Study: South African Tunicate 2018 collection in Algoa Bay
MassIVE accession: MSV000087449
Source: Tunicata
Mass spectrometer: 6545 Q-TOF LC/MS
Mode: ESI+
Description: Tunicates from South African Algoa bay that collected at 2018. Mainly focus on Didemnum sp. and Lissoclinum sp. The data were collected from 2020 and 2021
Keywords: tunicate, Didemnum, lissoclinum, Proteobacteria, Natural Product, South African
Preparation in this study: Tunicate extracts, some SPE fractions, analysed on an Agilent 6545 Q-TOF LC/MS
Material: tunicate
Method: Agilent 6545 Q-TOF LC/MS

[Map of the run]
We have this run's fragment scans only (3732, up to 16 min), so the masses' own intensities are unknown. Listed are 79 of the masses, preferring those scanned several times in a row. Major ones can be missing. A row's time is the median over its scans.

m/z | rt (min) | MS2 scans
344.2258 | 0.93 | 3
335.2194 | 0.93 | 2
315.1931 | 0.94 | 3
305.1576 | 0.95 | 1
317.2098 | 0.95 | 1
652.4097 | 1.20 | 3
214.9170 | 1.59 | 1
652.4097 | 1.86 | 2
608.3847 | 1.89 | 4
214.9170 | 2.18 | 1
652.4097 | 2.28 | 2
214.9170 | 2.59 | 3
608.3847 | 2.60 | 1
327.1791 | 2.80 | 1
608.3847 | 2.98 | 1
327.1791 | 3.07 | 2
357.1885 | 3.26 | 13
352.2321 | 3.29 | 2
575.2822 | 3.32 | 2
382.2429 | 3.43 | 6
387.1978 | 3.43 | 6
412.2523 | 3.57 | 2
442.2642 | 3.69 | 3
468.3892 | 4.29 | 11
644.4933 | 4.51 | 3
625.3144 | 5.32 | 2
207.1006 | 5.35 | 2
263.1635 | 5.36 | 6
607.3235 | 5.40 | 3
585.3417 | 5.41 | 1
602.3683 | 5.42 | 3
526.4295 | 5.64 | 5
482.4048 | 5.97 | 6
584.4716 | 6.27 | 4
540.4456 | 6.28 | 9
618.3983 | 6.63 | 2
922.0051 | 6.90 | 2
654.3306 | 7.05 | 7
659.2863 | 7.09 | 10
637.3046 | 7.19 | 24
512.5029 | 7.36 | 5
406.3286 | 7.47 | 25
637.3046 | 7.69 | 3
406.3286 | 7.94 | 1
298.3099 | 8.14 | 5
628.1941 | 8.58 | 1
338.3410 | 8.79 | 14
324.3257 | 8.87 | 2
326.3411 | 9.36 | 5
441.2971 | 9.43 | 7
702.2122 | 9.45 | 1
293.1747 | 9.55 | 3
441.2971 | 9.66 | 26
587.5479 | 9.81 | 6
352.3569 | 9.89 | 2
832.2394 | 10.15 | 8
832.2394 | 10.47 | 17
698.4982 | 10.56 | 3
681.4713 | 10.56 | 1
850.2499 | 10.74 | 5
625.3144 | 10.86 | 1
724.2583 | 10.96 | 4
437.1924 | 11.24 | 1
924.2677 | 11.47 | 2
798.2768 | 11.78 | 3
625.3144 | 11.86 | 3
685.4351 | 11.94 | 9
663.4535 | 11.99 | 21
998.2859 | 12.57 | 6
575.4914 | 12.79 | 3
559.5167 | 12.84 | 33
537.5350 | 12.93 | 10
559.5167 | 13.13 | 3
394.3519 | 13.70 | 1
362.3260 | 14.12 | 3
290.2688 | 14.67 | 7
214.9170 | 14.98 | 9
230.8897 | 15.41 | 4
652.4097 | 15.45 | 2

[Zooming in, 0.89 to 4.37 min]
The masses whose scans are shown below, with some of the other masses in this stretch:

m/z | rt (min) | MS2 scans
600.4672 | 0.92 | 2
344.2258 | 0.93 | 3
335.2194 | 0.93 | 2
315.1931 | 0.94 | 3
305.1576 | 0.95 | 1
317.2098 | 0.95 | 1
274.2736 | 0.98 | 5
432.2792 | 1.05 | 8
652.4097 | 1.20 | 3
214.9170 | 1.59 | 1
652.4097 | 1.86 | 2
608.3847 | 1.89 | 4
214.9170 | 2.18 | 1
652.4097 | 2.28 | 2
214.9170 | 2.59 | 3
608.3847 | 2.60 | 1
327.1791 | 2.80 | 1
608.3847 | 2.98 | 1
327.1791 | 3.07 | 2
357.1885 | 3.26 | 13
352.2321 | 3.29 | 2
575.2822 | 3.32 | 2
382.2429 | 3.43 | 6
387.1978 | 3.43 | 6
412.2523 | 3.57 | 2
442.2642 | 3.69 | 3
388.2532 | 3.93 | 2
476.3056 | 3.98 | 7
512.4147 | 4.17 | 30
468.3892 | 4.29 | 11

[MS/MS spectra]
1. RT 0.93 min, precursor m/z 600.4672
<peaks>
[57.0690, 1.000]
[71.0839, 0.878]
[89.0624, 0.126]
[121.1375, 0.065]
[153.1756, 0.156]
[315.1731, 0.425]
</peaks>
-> Tentatively Polidocanol, CCCCCCCCCCCCOCCOCCOCCOCCOCCOCCOCCOCCOCCO or a related isomer (C30H62O10, [M+NH4]+).

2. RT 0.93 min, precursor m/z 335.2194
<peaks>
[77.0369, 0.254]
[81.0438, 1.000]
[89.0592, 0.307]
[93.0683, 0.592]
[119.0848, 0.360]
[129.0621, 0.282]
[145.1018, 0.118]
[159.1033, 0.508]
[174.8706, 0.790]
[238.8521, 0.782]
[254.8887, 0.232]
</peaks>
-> Tentative composition C18H32NaO4+. This scan alone may not settle the call. Much of the strong signal is not assigned to this ion.

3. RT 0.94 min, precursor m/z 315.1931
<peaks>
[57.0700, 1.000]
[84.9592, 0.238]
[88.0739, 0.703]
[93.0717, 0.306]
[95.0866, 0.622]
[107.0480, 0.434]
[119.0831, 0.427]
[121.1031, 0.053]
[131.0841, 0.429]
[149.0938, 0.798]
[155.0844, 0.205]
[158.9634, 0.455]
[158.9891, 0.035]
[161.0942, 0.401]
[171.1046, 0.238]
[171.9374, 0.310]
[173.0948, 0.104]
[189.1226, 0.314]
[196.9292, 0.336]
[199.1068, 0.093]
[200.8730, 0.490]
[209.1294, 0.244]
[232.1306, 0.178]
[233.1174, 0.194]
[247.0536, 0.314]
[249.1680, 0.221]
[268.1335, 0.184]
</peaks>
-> Tentative composition C18H28NaO3+.

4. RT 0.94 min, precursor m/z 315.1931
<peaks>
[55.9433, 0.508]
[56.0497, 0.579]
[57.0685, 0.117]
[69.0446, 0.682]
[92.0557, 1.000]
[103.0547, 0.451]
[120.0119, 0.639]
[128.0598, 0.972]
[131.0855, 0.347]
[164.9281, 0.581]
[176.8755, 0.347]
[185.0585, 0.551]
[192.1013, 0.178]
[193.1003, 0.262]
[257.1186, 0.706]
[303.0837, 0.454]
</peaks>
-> Fragments with one fitting formula: 131.0855 C10H11+, 103.0547 C8H7+, 69.0446 C3H5N2+, 56.0497 C3H6N+. No confident formula. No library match.

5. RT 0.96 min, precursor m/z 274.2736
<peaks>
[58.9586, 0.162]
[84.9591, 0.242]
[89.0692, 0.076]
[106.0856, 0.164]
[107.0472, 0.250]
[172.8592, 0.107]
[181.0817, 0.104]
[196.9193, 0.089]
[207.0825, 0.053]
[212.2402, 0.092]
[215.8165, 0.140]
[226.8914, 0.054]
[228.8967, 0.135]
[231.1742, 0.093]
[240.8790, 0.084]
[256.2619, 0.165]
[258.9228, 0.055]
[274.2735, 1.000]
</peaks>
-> Ion C16H36NO2+, likely [M+H]+ of C16H35NO2; structure open.

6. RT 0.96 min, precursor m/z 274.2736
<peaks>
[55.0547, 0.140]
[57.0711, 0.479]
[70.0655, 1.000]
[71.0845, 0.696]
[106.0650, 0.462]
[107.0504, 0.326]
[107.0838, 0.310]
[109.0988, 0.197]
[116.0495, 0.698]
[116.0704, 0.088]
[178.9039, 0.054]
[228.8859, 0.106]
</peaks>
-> Ion formula C16H36NO2+; adduct and structure open.

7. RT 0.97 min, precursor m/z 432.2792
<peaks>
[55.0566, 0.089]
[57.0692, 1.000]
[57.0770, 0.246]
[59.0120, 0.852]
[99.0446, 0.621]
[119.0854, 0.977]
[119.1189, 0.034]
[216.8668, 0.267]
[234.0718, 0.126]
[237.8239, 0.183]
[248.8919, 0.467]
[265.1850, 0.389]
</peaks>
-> Tentatively Nonaethylene glycol, OCCOCCOCCOCCOCCOCCOCCOCCOCCO or a related isomer (C18H38O10, [M+NH4]+). This scan alone may not settle the call.
Peak formulas, by exact mass:
m/z 119.0854 C9H11+
m/z 99.0446 C5H7O2+
m/z 59.0120 C2H3O2+
m/z 57.0692 C4H9+
Candidates for C18H38O10 [M+NH4]+, with the chance of each:
Nonaethylene glycol, OCCOCCOCCOCCOCCOCCOCCOCCOCCO (0.23)
something else (0.77)

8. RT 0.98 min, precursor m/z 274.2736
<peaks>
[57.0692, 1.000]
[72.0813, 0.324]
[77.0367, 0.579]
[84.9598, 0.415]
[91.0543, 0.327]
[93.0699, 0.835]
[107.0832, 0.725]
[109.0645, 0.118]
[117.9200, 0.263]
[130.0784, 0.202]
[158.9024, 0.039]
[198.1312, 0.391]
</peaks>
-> Ion formula C16H36NO2+; adduct and structure open.

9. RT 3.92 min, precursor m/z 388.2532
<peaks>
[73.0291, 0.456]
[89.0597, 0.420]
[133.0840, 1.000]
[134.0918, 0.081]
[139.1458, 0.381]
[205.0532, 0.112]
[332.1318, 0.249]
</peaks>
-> Tentative composition C16H38NO9+. Much of the strong signal is not assigned to this ion.

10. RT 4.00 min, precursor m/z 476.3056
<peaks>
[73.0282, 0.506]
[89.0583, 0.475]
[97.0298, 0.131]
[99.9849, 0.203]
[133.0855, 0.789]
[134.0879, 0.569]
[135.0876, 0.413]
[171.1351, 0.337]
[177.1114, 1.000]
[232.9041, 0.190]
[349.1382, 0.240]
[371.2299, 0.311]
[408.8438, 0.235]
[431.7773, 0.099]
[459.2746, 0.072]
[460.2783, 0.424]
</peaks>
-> Tentative composition C20H46NO11+.

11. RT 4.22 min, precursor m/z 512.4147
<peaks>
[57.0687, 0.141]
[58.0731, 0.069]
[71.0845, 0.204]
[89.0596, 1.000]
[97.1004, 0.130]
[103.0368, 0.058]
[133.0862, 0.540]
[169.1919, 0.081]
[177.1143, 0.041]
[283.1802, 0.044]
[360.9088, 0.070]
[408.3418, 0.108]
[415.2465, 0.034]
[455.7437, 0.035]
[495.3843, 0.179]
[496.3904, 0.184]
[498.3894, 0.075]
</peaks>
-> Ion C26H58NO8+, likely [M+NH4]+ of C26H54O8; structure open. This scan alone may not settle the call.
Peak formulas, by exact mass:
m/z 133.0862 C6H13O3+
m/z 97.1004 C7H13+
m/z 89.0596 C4H9O2+
m/z 71.0845 C5H11+
Candidates for C26H54O8 [M+NH4]+, with the chance of each:
Dodecylheptaglycol, CCCCCCCCCCCCOCCOCCOCCOCCOCCOCCOCCO (0.31)
CCCCCCOCCOCCOCCOCCOCCOCCOCCOCCCCCC (0.04)
something else (0.65)

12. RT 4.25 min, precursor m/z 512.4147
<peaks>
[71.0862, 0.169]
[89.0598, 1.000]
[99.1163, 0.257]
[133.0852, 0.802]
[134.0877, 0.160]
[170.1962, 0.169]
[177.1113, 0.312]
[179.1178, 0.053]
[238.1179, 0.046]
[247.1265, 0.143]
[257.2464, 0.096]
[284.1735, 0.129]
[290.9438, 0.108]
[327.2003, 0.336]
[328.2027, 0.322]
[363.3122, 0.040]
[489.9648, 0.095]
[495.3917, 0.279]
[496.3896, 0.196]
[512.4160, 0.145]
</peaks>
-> Ion C26H58NO8+, likely [M+NH4]+ of C26H54O8; structure open. Class: Organooxygen compounds.
Peak formulas, by exact mass:
m/z 512.4160 C26H58NO8+ (precursor)
m/z 327.2003 C14H31O8+
m/z 257.2464 C16H33O2+
m/z 177.1113 C8H17O4+
m/z 133.0852 C6H13O3+
m/z 99.1163 C7H15+
m/z 89.0598 C4H9O2+
m/z 71.0862 C5H11+

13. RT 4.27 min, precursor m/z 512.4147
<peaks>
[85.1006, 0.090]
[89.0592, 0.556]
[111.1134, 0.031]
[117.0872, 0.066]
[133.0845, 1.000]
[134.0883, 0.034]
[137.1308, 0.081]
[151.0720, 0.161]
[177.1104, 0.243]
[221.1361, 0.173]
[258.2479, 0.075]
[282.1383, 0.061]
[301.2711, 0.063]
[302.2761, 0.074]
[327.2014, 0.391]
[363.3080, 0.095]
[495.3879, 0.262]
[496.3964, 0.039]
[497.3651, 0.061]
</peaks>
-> Ion formula C26H58NO8+; adduct and structure open. This scan alone may not settle the call.

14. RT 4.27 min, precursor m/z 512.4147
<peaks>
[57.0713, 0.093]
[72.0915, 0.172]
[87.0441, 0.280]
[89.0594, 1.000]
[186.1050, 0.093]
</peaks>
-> Tentative composition C26H58NO8+.
Peak formulas, by exact mass:
m/z 89.0594 C4H9O2+
m/z 87.0441 C4H7O2+

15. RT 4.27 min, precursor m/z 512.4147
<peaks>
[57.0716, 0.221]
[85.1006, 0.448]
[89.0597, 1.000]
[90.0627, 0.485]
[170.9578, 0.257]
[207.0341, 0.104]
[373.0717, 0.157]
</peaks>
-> Ion C26H58NO8+, likely [M+NH4]+ of C26H54O8; structure open. This scan alone may not settle the call.
Peak formulas, by exact mass:
m/z 89.0597 C4H9O2+
m/z 85.1006 C6H13+
Candidates for C26H54O8 [M+NH4]+, with the chance of each:
Dodecylheptaglycol, CCCCCCCCCCCCOCCOCCOCCOCCOCCOCCOCCO (0.40)
something else (0.60)

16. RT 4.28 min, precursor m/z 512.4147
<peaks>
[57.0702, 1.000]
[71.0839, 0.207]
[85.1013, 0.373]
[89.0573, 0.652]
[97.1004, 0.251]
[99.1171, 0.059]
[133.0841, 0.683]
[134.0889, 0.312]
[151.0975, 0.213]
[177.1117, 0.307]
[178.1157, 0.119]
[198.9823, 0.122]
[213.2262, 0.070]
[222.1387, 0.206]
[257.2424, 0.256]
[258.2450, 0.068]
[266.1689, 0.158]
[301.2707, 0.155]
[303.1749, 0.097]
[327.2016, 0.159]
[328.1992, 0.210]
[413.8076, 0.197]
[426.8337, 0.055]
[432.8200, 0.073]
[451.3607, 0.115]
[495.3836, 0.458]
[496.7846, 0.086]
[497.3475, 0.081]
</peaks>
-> Ion formula C26H58NO8+; adduct and structure open. This scan alone may not settle the call.

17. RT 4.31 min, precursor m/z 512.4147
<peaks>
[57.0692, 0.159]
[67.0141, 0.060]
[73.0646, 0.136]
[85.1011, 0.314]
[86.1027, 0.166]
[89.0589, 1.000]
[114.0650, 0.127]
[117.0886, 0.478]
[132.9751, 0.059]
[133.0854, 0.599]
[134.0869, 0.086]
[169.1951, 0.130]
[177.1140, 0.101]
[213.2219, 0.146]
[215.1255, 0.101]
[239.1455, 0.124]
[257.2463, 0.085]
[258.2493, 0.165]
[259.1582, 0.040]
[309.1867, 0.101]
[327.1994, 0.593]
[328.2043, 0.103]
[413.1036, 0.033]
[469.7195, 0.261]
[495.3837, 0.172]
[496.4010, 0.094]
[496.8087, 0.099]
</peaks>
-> Ion C26H58NO8+, likely [M+NH4]+ of C26H54O8; structure open.
Peak formulas, by exact mass:
m/z 327.1994 C14H31O8+
m/z 257.2463 C16H33O2+
m/z 213.2219 C14H29O+
m/z 177.1140 C11H15NO+•
m/z 169.1951 C12H25+
m/z 133.0854 C6H13O3+
m/z 89.0589 C4H9O2+
m/z 85.1011 C6H13+
m/z 73.0646 C4H9O+
m/z 57.0692 C4H9+
Candidates for C26H54O8 [M+NH4]+, with the chance of each:
Dodecylheptaglycol, CCCCCCCCCCCCOCCOCCOCCOCCOCCOCCOCCO (0.38)
CCCCCCOCCOCCOCCOCCOCCOCCOCCOCCCCCC (0.04)
something else (0.58)

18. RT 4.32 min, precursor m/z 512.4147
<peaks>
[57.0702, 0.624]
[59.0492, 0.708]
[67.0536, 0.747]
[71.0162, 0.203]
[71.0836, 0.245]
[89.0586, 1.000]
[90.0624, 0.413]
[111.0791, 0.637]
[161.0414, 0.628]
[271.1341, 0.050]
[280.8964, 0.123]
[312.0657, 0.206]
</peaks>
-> Ion C26H58NO8+, likely [M+NH4]+ of C26H54O8; structure open.

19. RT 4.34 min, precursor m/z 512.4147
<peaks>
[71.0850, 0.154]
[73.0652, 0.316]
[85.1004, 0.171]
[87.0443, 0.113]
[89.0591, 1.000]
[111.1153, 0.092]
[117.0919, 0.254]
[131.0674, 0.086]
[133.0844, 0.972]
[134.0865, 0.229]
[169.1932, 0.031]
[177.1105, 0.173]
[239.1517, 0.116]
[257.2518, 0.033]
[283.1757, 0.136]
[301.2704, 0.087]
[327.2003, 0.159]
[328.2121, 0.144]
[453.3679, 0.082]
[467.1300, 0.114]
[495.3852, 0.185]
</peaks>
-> Ion C26H58NO8+, likely [M+NH4]+ of C26H54O8; structure open. This scan alone may not settle the call.
Peak formulas, by exact mass:
m/z 327.2003 C14H31O8+
m/z 283.1757 C12H27O7+
m/z 239.1517 C13H21NO3+•
m/z 117.0919 C6H13O2+
m/z 89.0591 C4H9O2+
m/z 87.0443 C4H7O2+
m/z 85.1004 C6H13+
m/z 73.0652 C4H9O+
m/z 71.0850 C5H11+
Candidates for C26H54O8 [M+NH4]+, with the chance of each:
Dodecylheptaglycol, CCCCCCCCCCCCOCCOCCOCCOCCOCCOCCOCCO (0.31)
something else (0.69)

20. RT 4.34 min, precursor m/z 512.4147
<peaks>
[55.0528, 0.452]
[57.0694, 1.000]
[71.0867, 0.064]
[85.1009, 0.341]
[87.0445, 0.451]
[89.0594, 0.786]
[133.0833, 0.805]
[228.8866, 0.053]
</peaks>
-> Tentatively Dodecylheptaglycol, CCCCCCCCCCCCOCCOCCOCCOCCOCCOCCOCCO or a related isomer (C26H54O8, [M+NH4]+).
Peak formulas, by exact mass:
m/z 89.0594 C4H9O2+
m/z 87.0445 C4H7O2+
m/z 85.1009 C6H13+
m/z 57.0694 C4H9+

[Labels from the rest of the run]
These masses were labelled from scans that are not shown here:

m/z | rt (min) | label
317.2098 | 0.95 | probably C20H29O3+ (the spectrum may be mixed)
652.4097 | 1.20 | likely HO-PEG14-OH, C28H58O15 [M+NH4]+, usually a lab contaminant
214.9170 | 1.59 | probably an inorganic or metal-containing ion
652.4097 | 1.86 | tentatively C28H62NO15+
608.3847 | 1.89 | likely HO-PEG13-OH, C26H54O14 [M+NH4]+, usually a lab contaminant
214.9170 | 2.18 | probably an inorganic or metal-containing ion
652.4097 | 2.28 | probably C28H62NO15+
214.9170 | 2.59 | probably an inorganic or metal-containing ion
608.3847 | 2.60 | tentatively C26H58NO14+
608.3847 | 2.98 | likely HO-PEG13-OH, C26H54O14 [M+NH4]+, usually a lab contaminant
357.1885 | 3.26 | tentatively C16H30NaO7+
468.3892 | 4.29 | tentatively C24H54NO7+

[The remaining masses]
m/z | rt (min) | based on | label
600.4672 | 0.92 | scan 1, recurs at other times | tentatively Polidocanol or an isomer, C30H62O10 [M+NH4]+, usually a lab contaminant (perhaps background, or a peak's tail)
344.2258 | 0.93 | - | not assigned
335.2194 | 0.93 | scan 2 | tentatively C18H32NaO4+ (the spectrum may be mixed)
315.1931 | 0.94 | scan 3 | tentatively C18H28NaO3+
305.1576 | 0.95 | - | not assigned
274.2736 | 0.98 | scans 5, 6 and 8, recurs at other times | probably C16H35NO2 [M+H]+ (perhaps background, or a peak's tail)
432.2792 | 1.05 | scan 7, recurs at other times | tentatively Nonaethylene glycol or an isomer, C18H38O10 [M+NH4]+, usually a lab contaminant (perhaps background, or a peak's tail)
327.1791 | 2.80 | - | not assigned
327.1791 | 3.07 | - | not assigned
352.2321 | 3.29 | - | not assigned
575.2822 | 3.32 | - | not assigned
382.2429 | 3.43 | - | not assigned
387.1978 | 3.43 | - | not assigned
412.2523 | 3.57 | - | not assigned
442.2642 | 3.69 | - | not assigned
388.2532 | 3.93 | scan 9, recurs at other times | tentatively C16H38NO9+ (the spectrum may be mixed) (perhaps background, or a peak's tail)
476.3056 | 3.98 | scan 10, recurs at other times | tentatively C20H46NO11+ (perhaps background, or a peak's tail)
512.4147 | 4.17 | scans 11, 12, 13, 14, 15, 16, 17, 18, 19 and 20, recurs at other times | tentatively Dodecylheptaglycol or an isomer, C26H54O8 [M+NH4]+, usually a lab contaminant (perhaps background, or a peak's tail)